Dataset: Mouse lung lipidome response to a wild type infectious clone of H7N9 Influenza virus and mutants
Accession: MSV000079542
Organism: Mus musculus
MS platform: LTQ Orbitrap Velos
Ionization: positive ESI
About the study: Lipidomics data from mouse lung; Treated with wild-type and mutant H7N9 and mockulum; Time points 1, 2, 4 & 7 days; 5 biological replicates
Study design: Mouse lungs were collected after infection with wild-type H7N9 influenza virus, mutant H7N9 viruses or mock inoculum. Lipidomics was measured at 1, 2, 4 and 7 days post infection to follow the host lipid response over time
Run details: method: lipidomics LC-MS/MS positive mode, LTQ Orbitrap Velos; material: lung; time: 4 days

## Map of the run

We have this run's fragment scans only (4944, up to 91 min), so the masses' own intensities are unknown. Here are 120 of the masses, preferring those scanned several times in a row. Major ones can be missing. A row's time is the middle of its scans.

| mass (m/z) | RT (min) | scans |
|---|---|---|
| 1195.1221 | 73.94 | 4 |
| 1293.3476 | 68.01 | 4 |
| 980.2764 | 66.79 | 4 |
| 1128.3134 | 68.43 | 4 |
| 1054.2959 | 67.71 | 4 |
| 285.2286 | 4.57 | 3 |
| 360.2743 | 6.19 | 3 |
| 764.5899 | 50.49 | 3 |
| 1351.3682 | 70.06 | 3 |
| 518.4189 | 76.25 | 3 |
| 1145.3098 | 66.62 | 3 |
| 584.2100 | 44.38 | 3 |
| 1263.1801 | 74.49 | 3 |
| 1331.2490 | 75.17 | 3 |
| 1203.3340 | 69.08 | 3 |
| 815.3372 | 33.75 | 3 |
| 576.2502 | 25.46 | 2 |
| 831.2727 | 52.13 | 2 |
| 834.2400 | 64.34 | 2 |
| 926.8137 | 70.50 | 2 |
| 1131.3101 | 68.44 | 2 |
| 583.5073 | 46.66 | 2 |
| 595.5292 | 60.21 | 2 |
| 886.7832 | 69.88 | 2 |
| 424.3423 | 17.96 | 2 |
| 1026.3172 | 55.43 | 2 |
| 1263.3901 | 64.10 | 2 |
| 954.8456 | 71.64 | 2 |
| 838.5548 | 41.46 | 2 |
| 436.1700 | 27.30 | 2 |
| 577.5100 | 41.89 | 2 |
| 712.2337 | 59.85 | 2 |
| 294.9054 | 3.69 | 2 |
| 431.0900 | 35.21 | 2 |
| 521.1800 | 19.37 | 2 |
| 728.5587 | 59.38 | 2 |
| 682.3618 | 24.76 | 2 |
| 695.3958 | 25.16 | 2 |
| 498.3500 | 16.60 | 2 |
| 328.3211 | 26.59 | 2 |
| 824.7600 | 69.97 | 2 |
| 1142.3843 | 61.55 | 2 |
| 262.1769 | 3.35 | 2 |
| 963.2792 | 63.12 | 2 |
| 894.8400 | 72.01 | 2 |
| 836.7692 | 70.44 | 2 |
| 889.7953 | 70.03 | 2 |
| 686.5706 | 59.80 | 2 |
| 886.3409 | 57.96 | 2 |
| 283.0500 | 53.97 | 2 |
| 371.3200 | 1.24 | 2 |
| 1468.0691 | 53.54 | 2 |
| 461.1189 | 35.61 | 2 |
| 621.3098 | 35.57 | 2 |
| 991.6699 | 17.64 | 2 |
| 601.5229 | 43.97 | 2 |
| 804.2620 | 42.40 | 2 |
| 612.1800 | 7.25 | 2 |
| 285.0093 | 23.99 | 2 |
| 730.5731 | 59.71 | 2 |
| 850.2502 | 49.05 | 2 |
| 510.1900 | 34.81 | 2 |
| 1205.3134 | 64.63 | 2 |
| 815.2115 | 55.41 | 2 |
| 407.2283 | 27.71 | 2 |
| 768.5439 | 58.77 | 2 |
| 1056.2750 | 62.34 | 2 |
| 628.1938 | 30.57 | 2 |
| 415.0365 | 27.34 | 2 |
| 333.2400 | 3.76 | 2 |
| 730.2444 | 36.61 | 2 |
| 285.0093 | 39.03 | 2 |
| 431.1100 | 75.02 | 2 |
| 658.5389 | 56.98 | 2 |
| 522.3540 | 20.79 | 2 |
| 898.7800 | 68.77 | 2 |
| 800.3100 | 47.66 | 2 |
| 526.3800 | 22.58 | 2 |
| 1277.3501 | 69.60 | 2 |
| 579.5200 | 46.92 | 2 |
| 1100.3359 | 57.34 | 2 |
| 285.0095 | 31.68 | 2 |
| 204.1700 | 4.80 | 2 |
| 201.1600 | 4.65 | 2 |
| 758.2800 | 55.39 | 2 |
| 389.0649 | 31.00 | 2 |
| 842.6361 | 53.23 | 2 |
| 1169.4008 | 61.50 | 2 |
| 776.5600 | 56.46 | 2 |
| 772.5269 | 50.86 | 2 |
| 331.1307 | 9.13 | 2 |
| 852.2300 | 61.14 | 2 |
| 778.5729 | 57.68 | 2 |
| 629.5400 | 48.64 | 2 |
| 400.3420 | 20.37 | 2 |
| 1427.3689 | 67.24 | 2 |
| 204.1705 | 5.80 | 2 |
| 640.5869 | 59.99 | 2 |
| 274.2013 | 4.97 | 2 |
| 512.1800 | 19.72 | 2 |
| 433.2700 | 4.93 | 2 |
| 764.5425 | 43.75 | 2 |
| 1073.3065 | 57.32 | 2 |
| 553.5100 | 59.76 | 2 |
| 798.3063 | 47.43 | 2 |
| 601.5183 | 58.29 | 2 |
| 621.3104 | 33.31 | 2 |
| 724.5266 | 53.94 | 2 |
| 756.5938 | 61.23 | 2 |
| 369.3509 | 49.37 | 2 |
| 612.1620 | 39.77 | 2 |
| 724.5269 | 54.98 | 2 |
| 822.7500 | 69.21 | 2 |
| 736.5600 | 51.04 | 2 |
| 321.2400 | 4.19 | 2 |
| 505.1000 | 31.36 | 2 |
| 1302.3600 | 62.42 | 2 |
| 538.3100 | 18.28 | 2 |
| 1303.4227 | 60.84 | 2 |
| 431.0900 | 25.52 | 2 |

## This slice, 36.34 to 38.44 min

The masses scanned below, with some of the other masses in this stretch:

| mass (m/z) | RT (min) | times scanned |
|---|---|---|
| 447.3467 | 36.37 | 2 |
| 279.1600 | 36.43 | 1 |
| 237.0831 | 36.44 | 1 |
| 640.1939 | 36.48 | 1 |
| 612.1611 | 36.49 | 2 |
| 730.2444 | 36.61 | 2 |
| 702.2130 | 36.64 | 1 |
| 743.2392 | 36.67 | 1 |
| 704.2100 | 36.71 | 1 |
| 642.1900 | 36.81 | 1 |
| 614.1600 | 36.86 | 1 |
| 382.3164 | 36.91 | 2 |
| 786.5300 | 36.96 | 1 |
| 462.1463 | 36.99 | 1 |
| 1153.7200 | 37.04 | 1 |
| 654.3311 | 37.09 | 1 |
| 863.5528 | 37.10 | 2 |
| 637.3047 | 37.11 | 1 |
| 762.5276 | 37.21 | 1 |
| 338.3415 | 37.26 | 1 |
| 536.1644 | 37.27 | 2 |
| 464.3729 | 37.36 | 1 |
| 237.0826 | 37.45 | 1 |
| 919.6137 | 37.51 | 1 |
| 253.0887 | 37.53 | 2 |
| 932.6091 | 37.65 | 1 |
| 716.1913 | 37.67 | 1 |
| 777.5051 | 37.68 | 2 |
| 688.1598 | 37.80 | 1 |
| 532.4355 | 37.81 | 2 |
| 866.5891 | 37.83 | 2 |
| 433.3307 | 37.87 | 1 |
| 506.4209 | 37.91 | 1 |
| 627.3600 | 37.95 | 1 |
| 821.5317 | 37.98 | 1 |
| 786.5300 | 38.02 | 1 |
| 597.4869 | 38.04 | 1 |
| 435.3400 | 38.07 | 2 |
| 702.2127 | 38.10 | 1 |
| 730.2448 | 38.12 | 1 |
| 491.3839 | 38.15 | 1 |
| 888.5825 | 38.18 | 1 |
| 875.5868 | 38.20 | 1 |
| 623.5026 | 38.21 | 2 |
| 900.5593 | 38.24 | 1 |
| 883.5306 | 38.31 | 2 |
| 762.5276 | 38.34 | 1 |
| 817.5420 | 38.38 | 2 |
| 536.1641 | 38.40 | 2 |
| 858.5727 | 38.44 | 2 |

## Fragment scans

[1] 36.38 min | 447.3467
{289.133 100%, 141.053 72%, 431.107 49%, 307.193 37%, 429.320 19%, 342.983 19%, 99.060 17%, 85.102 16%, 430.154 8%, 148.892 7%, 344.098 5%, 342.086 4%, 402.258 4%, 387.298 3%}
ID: Best ion formula, uncertain: C28H47O4+. This ion alone may not settle the call. Much of the strong signal is not assigned to this ion.

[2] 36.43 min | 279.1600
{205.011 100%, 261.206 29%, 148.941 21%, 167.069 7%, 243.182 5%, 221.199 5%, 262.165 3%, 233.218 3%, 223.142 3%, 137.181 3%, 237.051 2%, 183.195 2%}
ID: Best ion formula, uncertain: C16H23O4+. A better scan would help confirm this. Much of the strong signal is not assigned to this ion.

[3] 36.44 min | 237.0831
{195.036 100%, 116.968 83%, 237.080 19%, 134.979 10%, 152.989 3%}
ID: Reads as inorganic or metal-containing ion.

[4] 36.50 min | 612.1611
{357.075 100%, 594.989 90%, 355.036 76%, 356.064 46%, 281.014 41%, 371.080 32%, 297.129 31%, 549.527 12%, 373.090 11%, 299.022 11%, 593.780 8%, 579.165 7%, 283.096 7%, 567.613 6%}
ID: Reads as siloxane background ion. A better scan would help confirm this.

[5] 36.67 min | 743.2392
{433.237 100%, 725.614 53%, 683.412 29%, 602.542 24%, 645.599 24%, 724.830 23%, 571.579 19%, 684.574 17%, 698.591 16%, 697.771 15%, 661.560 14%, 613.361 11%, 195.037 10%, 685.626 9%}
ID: Best ion formula, uncertain: C33H43O19+. Much of the strong signal is not assigned to this ion.

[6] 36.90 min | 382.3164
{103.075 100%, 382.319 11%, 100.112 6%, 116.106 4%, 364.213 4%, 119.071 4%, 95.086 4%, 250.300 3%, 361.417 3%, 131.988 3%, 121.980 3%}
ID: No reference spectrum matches. No formula scored well. Low-mass fragments fit 103.075 C5H11O2+, 100.112 C6H14N+.

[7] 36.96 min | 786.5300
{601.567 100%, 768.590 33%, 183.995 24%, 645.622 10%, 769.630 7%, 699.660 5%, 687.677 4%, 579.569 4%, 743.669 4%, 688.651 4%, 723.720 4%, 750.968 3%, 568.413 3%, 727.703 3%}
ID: Best ion formula, uncertain: C42H77NO10P+. A better scan would help confirm this.

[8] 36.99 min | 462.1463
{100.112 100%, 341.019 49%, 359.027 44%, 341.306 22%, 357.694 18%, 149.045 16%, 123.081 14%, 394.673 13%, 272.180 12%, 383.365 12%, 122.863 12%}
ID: Reads as siloxane background ion.

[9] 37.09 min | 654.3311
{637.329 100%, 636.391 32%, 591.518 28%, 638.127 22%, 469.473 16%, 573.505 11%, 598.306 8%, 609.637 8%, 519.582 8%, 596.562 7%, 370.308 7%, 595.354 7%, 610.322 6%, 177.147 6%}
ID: Best ion formula, uncertain: C33H54NO8P2+. This ion alone may not settle the call.

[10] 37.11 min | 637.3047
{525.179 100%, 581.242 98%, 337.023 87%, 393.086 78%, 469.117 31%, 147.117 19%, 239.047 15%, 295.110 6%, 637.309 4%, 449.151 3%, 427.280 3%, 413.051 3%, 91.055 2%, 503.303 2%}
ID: [M+H]+ of C33H50O8P2; a weak lead is CC(C)(C)c1ccc(OP2(=O)OCC3(CO2)COP(=O)(Oc2ccc(C(C)(C)C)cc2C(C)(C)C)OC3)c(C(C)(C)C)c1 or something close to it.
Ranked candidates for C33H50O8P2 [M+H]+: 0.38 CC(C)(C)c1ccc(OP2(=O)OCC3(CO2)COP(=O)(Oc2ccc(C(C)(C)C)cc2C(C)(C)C)OC3)c(C(C)(C)C)c1 | 0.62 none of these
Annotated peaks: 147.117: C11H15+ | 239.047: C11H12O4P+ | 295.110: C15H20O4P+ | 337.023: C11H15O8P2+ | 393.086: C15H23O8P2+ | 469.117: C21H27O8P2+ | 525.179: C25H35O8P2+ | 581.242: C29H43O8P2+ (loss of C4H8) | 637.309: C33H51O8P2+ (precursor)

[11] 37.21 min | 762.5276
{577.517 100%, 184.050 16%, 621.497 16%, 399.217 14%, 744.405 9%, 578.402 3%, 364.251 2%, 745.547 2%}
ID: [M+H]+ of PS 34:1, C40H76NO10P (rule-based lipid annotation). Sum composition; the individual chains are not resolved.
Annotated peaks: 399.217: C24H31O5+ | 577.517: C37H69O4+ | 621.497: C37H67NO6+•

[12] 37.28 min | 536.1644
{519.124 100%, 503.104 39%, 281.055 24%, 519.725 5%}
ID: Reads as siloxane background ion. A better scan would help confirm this.

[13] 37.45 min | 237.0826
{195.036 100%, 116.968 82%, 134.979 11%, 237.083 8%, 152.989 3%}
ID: Reads as inorganic or metal-containing ion.

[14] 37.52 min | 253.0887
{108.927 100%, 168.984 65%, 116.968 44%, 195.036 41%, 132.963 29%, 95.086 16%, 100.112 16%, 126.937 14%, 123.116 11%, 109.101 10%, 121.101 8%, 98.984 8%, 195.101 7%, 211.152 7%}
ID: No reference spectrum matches. No formula scored well. Low-mass fragments fit 123.116 C9H15+, 121.101 C9H13+, 109.101 C8H13+, 95.086 C7H11+.

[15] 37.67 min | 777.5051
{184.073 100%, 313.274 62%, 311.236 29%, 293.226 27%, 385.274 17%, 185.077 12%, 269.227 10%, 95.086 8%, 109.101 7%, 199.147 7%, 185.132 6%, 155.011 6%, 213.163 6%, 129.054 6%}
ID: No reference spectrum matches. No formula scored well. Low-mass fragments fit 109.101 C8H13+, 95.086 C7H11+.

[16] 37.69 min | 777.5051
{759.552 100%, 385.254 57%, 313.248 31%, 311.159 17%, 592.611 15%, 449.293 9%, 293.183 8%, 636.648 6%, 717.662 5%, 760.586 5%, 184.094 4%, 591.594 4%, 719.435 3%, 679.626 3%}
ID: Best ion formula, uncertain: C44H74O9P+. A better scan would help confirm this. Much of the strong signal is not assigned to this ion.

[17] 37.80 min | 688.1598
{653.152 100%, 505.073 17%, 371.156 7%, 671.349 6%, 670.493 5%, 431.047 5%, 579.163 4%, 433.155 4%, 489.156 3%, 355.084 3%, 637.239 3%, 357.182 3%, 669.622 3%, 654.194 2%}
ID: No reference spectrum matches. Tentative formulas, best first: C30H30N3O16+, score 0.09.

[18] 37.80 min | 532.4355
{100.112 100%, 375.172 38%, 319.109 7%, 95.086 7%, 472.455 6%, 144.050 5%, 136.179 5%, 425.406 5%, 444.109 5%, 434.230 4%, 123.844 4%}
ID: Best ion formula, uncertain: C33H58NO4+. A better scan would help confirm this.
Annotated peaks: 95.086: C7H11+ | 100.112: C6H14N+

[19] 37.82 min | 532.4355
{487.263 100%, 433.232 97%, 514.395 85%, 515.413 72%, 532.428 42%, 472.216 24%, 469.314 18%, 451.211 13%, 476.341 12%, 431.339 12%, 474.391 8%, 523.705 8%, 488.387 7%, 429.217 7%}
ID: Best ion formula, uncertain: C33H58NO4+. A better scan would help confirm this. Much of the strong signal is not assigned to this ion.

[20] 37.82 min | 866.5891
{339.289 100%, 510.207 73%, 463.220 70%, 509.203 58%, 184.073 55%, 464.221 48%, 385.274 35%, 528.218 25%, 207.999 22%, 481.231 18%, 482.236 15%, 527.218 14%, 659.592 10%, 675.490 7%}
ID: A weak lead: PS 42:5, C48H84NO10P, [M+H]+.
Annotated peaks: 184.073: C5H15NO4P+ | 339.289: C21H39O3+ | 385.274: C25H37O3+

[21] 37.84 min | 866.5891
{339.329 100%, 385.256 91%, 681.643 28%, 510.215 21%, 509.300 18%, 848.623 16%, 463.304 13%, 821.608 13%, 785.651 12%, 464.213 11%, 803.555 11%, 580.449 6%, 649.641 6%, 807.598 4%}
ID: Best ion formula, uncertain: C48H85NO10P+. A better scan would help confirm this.

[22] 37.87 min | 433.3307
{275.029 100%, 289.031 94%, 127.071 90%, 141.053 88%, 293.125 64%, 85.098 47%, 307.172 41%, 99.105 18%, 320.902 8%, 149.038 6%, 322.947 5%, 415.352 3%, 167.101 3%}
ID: Best ion formula, uncertain: C27H45O4+. This ion alone may not settle the call. Much of the strong signal is not assigned to this ion.

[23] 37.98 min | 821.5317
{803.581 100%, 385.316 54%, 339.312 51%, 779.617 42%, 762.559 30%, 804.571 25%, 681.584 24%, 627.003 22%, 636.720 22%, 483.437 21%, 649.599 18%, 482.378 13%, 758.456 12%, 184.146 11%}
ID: Best ion formula, uncertain: C46H78O10P+. A better scan would help confirm this. Much of the strong signal is not assigned to this ion.

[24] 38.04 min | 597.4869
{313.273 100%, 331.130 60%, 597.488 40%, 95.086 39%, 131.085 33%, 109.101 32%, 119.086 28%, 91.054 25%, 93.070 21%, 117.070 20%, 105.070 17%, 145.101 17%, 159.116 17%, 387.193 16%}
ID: Best ion formula, uncertain: C39H65O4+.
Annotated peaks: 91.054: C7H7+ | 93.070: C7H9+ | 95.086: C7H11+ | 105.070: C8H9+ | 109.101: C8H13+ | 117.070: C9H9+ | 119.086: C9H11+ | 131.085: C10H11+ | 145.101: C11H13+ | 159.116: C12H15+ | 313.273: C19H37O3+ | 597.488: C39H65O4+ (precursor)

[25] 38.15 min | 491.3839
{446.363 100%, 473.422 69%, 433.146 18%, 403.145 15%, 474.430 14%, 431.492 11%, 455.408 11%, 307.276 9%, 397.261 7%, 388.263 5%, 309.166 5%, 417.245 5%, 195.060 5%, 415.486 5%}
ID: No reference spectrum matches. No formula scored well. Mass differences fit HCl to 455.408, CH3NO to 446.363.

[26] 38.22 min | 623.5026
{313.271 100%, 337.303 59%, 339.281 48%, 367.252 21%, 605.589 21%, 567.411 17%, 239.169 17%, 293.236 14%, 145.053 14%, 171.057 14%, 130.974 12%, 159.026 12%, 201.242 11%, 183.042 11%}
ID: Composition C41H67O4+; not identified further. A better scan would help confirm this. Much of the strong signal is not assigned to this ion.

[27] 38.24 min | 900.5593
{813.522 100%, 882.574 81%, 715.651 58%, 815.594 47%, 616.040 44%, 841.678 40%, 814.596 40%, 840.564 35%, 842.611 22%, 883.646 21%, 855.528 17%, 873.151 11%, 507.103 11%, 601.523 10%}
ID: Composition C47H83NO13P+; not identified further. This ion alone may not settle the call. Much of the strong signal is not assigned to this ion.

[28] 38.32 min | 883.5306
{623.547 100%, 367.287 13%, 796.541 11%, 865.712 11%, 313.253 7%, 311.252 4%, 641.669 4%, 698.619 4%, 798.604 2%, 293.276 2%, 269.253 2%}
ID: Composition C47H80O13P+; not identified further. A better scan would help confirm this.

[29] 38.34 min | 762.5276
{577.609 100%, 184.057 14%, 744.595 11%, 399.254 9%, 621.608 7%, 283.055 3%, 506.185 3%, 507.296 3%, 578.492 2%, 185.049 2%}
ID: Best ion formula, uncertain: C40H77NO10P+. A better scan would help confirm this. Much of the strong signal is not assigned to this ion.

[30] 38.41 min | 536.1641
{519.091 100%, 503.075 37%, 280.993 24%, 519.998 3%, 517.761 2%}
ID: Reads as siloxane background ion. A better scan would help confirm this.

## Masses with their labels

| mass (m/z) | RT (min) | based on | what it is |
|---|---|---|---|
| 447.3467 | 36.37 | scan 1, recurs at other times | tentatively C28H47O4+ (the spectrum may be mixed) (perhaps background, or a peak's tail) |
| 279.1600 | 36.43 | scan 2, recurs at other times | tentatively C16H23O4+ (the spectrum may be mixed) (perhaps background, or a peak's tail) |
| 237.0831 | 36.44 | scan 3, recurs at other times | probably an inorganic or metal-containing ion (perhaps background, or a peak's tail) |
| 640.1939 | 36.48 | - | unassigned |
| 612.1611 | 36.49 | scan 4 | probably a siloxane background ion |
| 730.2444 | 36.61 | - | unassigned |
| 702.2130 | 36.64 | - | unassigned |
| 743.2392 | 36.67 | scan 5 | tentatively C33H43O19+ (the spectrum may be mixed) |
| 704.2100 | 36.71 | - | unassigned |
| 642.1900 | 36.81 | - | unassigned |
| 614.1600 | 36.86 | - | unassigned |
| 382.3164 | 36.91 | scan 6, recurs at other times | unassigned (perhaps background, or a peak's tail) |
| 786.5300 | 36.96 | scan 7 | tentatively C42H77NO10P+ |
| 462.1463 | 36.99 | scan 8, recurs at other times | probably a siloxane background ion (perhaps background, or a peak's tail) |
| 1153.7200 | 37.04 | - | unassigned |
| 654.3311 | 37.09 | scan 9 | tentatively C33H54NO8P2+ |
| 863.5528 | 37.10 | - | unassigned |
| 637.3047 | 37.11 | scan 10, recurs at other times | tentatively CC(C)(C)c1ccc(OP2(=O)OCC3(CO2)COP(=O)(Oc2ccc(C(C)(C)C)cc2C(C)(C)C)OC3)c(C(C)(C)C)c1 or an isomer, C33H50O8P2 [M+H]+, usually a lab contaminant (perhaps background, or a peak's tail) |
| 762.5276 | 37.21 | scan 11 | PS 34:1, C40H76NO10P [M+H]+ |
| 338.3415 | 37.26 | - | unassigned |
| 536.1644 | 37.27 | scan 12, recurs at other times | probably a siloxane background ion (perhaps background, or a peak's tail) |
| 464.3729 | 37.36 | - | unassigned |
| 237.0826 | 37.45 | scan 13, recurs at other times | probably an inorganic or metal-containing ion (perhaps background, or a peak's tail) |
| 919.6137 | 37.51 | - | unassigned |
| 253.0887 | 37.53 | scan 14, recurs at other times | unassigned (perhaps background, or a peak's tail) |
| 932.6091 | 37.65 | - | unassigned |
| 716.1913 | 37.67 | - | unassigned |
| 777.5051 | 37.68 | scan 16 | tentatively C44H74O9P+ (the spectrum may be mixed) |
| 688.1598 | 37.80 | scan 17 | unassigned |
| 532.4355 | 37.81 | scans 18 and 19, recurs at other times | tentatively C33H58NO4+ (perhaps background, or a peak's tail) |
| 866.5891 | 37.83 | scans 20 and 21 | tentatively PS 42:5, C48H84NO10P [M+H]+ |
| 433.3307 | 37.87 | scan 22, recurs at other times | tentatively C27H45O4+ (the spectrum may be mixed) (perhaps background, or a peak's tail) |
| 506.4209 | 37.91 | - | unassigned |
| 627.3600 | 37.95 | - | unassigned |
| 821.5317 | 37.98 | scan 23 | tentatively C46H78O10P+ (the spectrum may be mixed) |
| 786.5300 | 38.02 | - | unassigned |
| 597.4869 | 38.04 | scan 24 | tentatively C39H65O4+ |
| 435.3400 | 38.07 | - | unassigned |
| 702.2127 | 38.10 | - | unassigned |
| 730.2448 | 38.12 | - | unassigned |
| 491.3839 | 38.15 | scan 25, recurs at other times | unassigned (perhaps background, or a peak's tail) |
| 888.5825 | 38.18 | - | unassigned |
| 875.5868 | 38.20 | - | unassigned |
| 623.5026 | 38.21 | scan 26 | probably C41H67O4+ (the spectrum may be mixed) |
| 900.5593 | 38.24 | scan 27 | probably C47H83NO13P+ (the spectrum may be mixed) |
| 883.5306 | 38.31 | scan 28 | probably C47H80O13P+ |
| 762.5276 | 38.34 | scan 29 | tentatively C40H77NO10P+ (the spectrum may be mixed) |
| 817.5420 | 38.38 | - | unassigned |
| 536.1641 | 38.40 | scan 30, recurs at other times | probably a siloxane background ion (perhaps background, or a peak's tail) |
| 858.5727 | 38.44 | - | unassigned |